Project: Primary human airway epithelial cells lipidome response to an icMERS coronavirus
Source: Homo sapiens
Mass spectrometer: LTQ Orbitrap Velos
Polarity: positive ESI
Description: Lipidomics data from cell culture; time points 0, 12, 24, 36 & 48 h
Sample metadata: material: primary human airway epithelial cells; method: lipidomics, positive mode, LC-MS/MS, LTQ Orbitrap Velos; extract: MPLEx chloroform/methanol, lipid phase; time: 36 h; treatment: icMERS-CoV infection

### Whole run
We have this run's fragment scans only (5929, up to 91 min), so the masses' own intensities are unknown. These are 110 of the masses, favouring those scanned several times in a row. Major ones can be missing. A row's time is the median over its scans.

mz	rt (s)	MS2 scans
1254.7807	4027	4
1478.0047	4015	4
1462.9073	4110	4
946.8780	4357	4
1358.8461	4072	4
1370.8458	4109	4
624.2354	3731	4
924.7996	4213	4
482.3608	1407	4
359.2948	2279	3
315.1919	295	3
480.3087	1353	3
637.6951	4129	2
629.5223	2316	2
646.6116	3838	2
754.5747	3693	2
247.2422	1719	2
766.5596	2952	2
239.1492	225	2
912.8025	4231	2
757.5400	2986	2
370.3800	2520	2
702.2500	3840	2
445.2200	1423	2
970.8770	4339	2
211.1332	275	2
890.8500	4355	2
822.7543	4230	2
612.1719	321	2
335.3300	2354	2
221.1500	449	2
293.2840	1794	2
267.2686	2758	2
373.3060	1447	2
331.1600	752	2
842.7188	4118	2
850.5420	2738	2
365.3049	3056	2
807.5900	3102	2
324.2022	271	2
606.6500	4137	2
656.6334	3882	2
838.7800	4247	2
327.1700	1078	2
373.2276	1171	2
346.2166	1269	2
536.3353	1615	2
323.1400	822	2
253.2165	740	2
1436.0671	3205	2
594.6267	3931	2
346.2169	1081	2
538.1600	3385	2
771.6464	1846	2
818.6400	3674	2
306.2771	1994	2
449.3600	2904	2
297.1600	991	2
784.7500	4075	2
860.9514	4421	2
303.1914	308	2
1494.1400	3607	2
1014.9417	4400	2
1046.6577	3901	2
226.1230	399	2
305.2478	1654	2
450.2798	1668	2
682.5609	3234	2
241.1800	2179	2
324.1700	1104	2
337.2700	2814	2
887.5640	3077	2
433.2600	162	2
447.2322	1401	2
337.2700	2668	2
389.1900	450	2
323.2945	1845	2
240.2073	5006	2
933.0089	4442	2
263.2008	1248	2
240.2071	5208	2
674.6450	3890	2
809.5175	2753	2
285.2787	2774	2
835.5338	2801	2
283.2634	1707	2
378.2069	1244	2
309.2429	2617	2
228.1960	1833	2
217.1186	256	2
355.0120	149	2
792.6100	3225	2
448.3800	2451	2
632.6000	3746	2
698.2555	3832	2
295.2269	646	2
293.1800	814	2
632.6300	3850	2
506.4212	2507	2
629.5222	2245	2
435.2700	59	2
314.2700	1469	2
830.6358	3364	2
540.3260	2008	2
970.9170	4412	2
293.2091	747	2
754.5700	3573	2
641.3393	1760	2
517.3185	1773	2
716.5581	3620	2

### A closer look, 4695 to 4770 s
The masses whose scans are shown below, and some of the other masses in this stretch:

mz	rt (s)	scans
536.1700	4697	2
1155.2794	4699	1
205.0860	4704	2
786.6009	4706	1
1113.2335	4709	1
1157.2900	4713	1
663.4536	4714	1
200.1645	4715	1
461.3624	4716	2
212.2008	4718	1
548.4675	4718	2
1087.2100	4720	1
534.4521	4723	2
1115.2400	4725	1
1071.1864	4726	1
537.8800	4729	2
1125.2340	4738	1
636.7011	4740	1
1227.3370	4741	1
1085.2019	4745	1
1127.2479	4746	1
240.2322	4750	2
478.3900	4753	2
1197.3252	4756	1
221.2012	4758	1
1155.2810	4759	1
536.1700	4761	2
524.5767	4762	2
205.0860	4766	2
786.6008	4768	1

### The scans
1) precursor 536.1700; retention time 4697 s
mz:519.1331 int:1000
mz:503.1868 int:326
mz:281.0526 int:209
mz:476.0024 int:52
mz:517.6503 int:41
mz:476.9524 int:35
Reads as siloxane background ion. This scan alone may not settle the call.

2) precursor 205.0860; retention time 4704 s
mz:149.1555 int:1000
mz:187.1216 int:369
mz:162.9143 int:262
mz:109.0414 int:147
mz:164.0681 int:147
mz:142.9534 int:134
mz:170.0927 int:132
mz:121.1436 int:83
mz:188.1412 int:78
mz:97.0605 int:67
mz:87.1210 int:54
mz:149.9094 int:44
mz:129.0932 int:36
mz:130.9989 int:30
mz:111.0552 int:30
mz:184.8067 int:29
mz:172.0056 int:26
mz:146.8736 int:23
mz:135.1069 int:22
Best ion formula, uncertain: C12H13O3+. This scan alone may not settle the call. Much of the strong signal is not assigned to this ion.

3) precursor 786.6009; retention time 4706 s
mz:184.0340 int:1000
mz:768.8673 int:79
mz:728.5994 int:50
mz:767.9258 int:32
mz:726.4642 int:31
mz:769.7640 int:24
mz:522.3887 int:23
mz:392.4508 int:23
Best ion formula, uncertain: C44H85NO8P+.

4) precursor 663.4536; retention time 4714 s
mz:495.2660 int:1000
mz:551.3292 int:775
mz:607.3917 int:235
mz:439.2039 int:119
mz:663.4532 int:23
Mass differences fit C4H8 to 607.3917. Fragment formulas: 607.3917 C38H56O4P+, 551.3292 C34H48O4P+, 495.2660 C30H40O4P+. [M+H]+ of C42H63O4P, probably Tris(2,4-di-tert-butylphenyl)phosphate, CC(C)(C)c1ccc(OP(=O)(Oc2ccc(C(C)(C)C)cc2C(C)(C)C)Oc2ccc(C(C)(C)C)cc2C(C)(C)C)c(C(C)(C)C)c1. Likely class: Organic phosphoric acids and derivatives.
Structure candidates for C42H63O4P [M+H]+, most likely first: Tris(2,4-di-tert-butylphenyl)phosphate, CC(C)(C)c1ccc(OP(=O)(Oc2ccc(C(C)(C)C)cc2C(C)(C)C)Oc2ccc(C(C)(C)C)cc2C(C)(C)C)c(C(C)(C)C)c1: 0.80; tris(3,5-ditert-butylphenyl) phosphate, CC(C)(C)c1cc(OP(=O)(Oc2cc(C(C)(C)C)cc(C(C)(C)C)c2)Oc2cc(C(C)(C)C)cc(C(C)(C)C)c2)cc(C(C)(C)C)c1: 0.04; none of these: 0.16

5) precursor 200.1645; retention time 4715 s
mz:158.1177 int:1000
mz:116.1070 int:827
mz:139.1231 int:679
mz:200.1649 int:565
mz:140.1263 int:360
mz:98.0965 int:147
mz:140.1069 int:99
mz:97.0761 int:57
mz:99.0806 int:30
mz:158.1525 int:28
Mass differences fit C3H6 to 158.1177. Peaks explained: 158.1177 C8H16NO2+, 116.1070 C6H14NO+. Ion C11H22NO2+, likely [M+H]+ of C11H21NO2; structure open.

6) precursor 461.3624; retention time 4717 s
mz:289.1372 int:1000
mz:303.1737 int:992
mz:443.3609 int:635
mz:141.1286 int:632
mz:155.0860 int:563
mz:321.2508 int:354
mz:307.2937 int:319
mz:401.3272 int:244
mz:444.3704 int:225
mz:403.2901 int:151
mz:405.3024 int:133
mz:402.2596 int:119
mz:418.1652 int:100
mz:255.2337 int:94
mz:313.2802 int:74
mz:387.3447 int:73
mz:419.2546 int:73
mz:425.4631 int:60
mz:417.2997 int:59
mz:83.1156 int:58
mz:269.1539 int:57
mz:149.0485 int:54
Composition C29H49O4+; not identified further. This scan alone may not settle the call. Much of the strong signal is not assigned to this ion.

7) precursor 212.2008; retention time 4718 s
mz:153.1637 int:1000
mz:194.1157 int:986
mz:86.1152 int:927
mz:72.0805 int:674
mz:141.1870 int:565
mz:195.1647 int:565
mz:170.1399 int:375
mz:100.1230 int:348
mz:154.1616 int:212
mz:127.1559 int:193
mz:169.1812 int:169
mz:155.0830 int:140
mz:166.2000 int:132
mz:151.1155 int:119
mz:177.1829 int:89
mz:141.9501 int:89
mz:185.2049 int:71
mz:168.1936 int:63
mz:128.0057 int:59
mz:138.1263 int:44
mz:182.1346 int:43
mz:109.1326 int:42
Assigned product ions: 153.1637 C11H21+, 72.0805 C4H10N+. Best ion formula, uncertain: C13H26NO+. Much of the strong signal is not assigned to this ion.

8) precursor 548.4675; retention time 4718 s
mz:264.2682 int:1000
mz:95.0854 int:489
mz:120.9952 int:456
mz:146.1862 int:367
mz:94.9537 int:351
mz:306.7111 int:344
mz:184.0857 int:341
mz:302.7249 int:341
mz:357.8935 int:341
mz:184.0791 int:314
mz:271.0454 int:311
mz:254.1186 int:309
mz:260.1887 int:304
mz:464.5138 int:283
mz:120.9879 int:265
Best ion formula, uncertain: C34H62NO4+.

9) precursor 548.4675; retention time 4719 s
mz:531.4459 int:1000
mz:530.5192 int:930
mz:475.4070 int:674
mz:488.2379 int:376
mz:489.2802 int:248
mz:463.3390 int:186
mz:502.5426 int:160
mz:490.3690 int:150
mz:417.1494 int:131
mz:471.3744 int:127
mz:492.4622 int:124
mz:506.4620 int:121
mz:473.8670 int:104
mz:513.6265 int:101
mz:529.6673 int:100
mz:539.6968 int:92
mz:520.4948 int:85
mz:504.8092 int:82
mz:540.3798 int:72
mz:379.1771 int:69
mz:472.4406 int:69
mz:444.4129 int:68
Best ion formula, uncertain: C34H62NO4+. This scan alone may not settle the call.

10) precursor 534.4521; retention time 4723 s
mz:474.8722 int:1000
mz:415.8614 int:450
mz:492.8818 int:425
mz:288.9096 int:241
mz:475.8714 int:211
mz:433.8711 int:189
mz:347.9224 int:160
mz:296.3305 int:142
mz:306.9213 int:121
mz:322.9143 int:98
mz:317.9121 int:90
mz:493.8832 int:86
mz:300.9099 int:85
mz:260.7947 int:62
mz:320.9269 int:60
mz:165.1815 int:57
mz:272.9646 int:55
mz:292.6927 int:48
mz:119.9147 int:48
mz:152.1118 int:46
Best ion formula, uncertain: C33H60NO4+. This scan alone may not settle the call.

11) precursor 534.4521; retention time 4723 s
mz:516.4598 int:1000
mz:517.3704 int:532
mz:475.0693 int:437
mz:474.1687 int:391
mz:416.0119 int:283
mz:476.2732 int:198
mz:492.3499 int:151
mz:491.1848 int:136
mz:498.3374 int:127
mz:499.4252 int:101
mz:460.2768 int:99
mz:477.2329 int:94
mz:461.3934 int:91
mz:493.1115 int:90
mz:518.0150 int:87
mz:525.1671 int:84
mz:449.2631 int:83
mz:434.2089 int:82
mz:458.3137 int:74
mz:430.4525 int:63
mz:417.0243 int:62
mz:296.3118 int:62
Best ion formula, uncertain: C33H60NO4+. This scan alone may not settle the call.

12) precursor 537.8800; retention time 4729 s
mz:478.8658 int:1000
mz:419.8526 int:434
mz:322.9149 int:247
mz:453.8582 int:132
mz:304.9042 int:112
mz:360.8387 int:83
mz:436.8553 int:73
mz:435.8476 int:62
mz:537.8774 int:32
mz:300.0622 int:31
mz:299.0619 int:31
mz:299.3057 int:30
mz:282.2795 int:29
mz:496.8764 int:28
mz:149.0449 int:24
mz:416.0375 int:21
Reads as inorganic or metal-containing ion.

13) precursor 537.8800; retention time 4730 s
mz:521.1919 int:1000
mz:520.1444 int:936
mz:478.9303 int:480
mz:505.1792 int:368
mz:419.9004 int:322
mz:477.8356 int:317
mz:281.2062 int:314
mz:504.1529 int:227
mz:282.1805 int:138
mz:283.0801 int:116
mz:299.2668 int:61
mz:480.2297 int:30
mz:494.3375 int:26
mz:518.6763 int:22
Reads as inorganic or metal-containing ion. This scan alone may not settle the call.

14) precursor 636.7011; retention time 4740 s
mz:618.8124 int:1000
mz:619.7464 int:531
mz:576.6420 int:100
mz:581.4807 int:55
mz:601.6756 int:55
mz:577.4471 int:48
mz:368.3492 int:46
Best ion formula, uncertain: C43H90NO+.

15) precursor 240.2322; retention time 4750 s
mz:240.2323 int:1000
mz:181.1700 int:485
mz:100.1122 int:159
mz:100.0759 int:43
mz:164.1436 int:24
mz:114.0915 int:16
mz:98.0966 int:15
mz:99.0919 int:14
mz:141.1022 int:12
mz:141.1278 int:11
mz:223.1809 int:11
Fragments: 100.1122 C6H14N+, 100.0759 C5H10NO+. Best ion formula, uncertain: C15H30NO+.

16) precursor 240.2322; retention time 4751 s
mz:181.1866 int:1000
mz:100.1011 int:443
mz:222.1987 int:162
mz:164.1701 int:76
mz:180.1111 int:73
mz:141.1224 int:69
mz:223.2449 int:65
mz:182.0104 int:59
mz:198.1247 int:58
Best ion formula, uncertain: C15H30NO+. This scan alone may not settle the call. Much of the strong signal is not assigned to this ion.

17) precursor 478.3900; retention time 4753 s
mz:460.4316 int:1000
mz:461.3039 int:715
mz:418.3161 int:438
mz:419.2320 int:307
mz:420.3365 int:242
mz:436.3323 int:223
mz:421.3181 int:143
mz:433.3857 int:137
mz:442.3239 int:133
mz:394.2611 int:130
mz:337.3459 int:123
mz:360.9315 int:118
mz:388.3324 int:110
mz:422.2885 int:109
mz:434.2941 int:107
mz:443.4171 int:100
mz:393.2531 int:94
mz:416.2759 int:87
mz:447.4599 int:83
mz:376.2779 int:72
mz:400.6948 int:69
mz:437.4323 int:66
Best ion formula, uncertain: C29H52NO4+. Much of the strong signal is not assigned to this ion.

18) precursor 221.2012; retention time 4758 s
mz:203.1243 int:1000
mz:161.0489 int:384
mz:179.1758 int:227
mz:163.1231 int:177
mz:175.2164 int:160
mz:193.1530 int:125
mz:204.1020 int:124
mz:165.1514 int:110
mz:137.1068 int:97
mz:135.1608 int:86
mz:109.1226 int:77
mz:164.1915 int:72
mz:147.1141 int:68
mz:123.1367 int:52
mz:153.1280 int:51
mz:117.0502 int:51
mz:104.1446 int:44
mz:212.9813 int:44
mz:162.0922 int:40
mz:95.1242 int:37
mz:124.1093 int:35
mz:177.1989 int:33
Low-mass fragments fit 163.1231 C10H15N2+, 137.1068 C8H13N2+. Formula: undetermined. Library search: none.

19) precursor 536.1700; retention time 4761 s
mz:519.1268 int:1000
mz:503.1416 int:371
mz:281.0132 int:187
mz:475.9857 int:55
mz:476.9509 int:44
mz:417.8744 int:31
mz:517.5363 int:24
Reads as siloxane background ion. This scan alone may not settle the call.

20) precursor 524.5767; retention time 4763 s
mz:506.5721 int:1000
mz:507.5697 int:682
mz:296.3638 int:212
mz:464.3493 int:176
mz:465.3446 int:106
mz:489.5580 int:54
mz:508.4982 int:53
Composition C35H74NO+; not identified further.

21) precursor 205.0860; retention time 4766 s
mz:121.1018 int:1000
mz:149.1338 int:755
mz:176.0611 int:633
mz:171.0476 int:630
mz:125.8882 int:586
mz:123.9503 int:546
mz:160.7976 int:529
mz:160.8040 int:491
Best ion formula, uncertain: C12H13O3+.

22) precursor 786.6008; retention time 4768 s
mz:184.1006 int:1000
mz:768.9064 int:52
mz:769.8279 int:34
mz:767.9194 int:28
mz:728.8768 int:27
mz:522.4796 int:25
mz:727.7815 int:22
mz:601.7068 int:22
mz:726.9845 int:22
Best ion formula, uncertain: C44H85NO8P+.

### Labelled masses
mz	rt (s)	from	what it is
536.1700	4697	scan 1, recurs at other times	probably a siloxane background ion (perhaps background, or a peak's tail)
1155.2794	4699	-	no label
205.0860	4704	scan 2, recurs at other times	tentatively C12H13O3+ (the spectrum may be mixed) (perhaps background, or a peak's tail)
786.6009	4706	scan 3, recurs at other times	tentatively C44H85NO8P+ (perhaps background, or a peak's tail)
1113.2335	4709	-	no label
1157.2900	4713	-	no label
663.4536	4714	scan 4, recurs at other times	likely Tris(2,4-di-tert-butylphenyl)phosphate, C42H63O4P [M+H]+, usually a lab contaminant (perhaps background, or a peak's tail)
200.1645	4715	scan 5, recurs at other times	probably C11H21NO2 [M+H]+ (perhaps background, or a peak's tail)
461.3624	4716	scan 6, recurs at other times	probably C29H49O4+ (the spectrum may be mixed) (perhaps background, or a peak's tail)
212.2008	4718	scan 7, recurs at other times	tentatively C13H26NO+ (the spectrum may be mixed) (perhaps background, or a peak's tail)
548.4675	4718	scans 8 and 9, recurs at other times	tentatively C34H62NO4+ (perhaps background, or a peak's tail)
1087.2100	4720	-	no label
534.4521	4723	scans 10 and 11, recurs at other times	tentatively C33H60NO4+ (perhaps background, or a peak's tail)
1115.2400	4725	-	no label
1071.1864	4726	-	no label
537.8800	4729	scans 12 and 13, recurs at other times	probably an inorganic or metal-containing ion (perhaps background, or a peak's tail)
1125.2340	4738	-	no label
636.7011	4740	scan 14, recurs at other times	tentatively C43H90NO+ (perhaps background, or a peak's tail)
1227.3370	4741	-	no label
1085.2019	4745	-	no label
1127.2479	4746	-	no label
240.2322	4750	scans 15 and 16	tentatively C15H30NO+
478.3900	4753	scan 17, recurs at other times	tentatively C29H52NO4+ (the spectrum may be mixed) (perhaps background, or a peak's tail)
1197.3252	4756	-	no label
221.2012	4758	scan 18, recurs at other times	no label (perhaps background, or a peak's tail)
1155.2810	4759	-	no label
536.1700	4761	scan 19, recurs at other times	probably a siloxane background ion (perhaps background, or a peak's tail)
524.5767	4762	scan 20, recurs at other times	probably C35H74NO+ (perhaps background, or a peak's tail)
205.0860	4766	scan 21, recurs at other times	tentatively C12H13O3+ (perhaps background, or a peak's tail)
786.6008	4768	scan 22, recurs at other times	tentatively C44H85NO8P+ (perhaps background, or a peak's tail)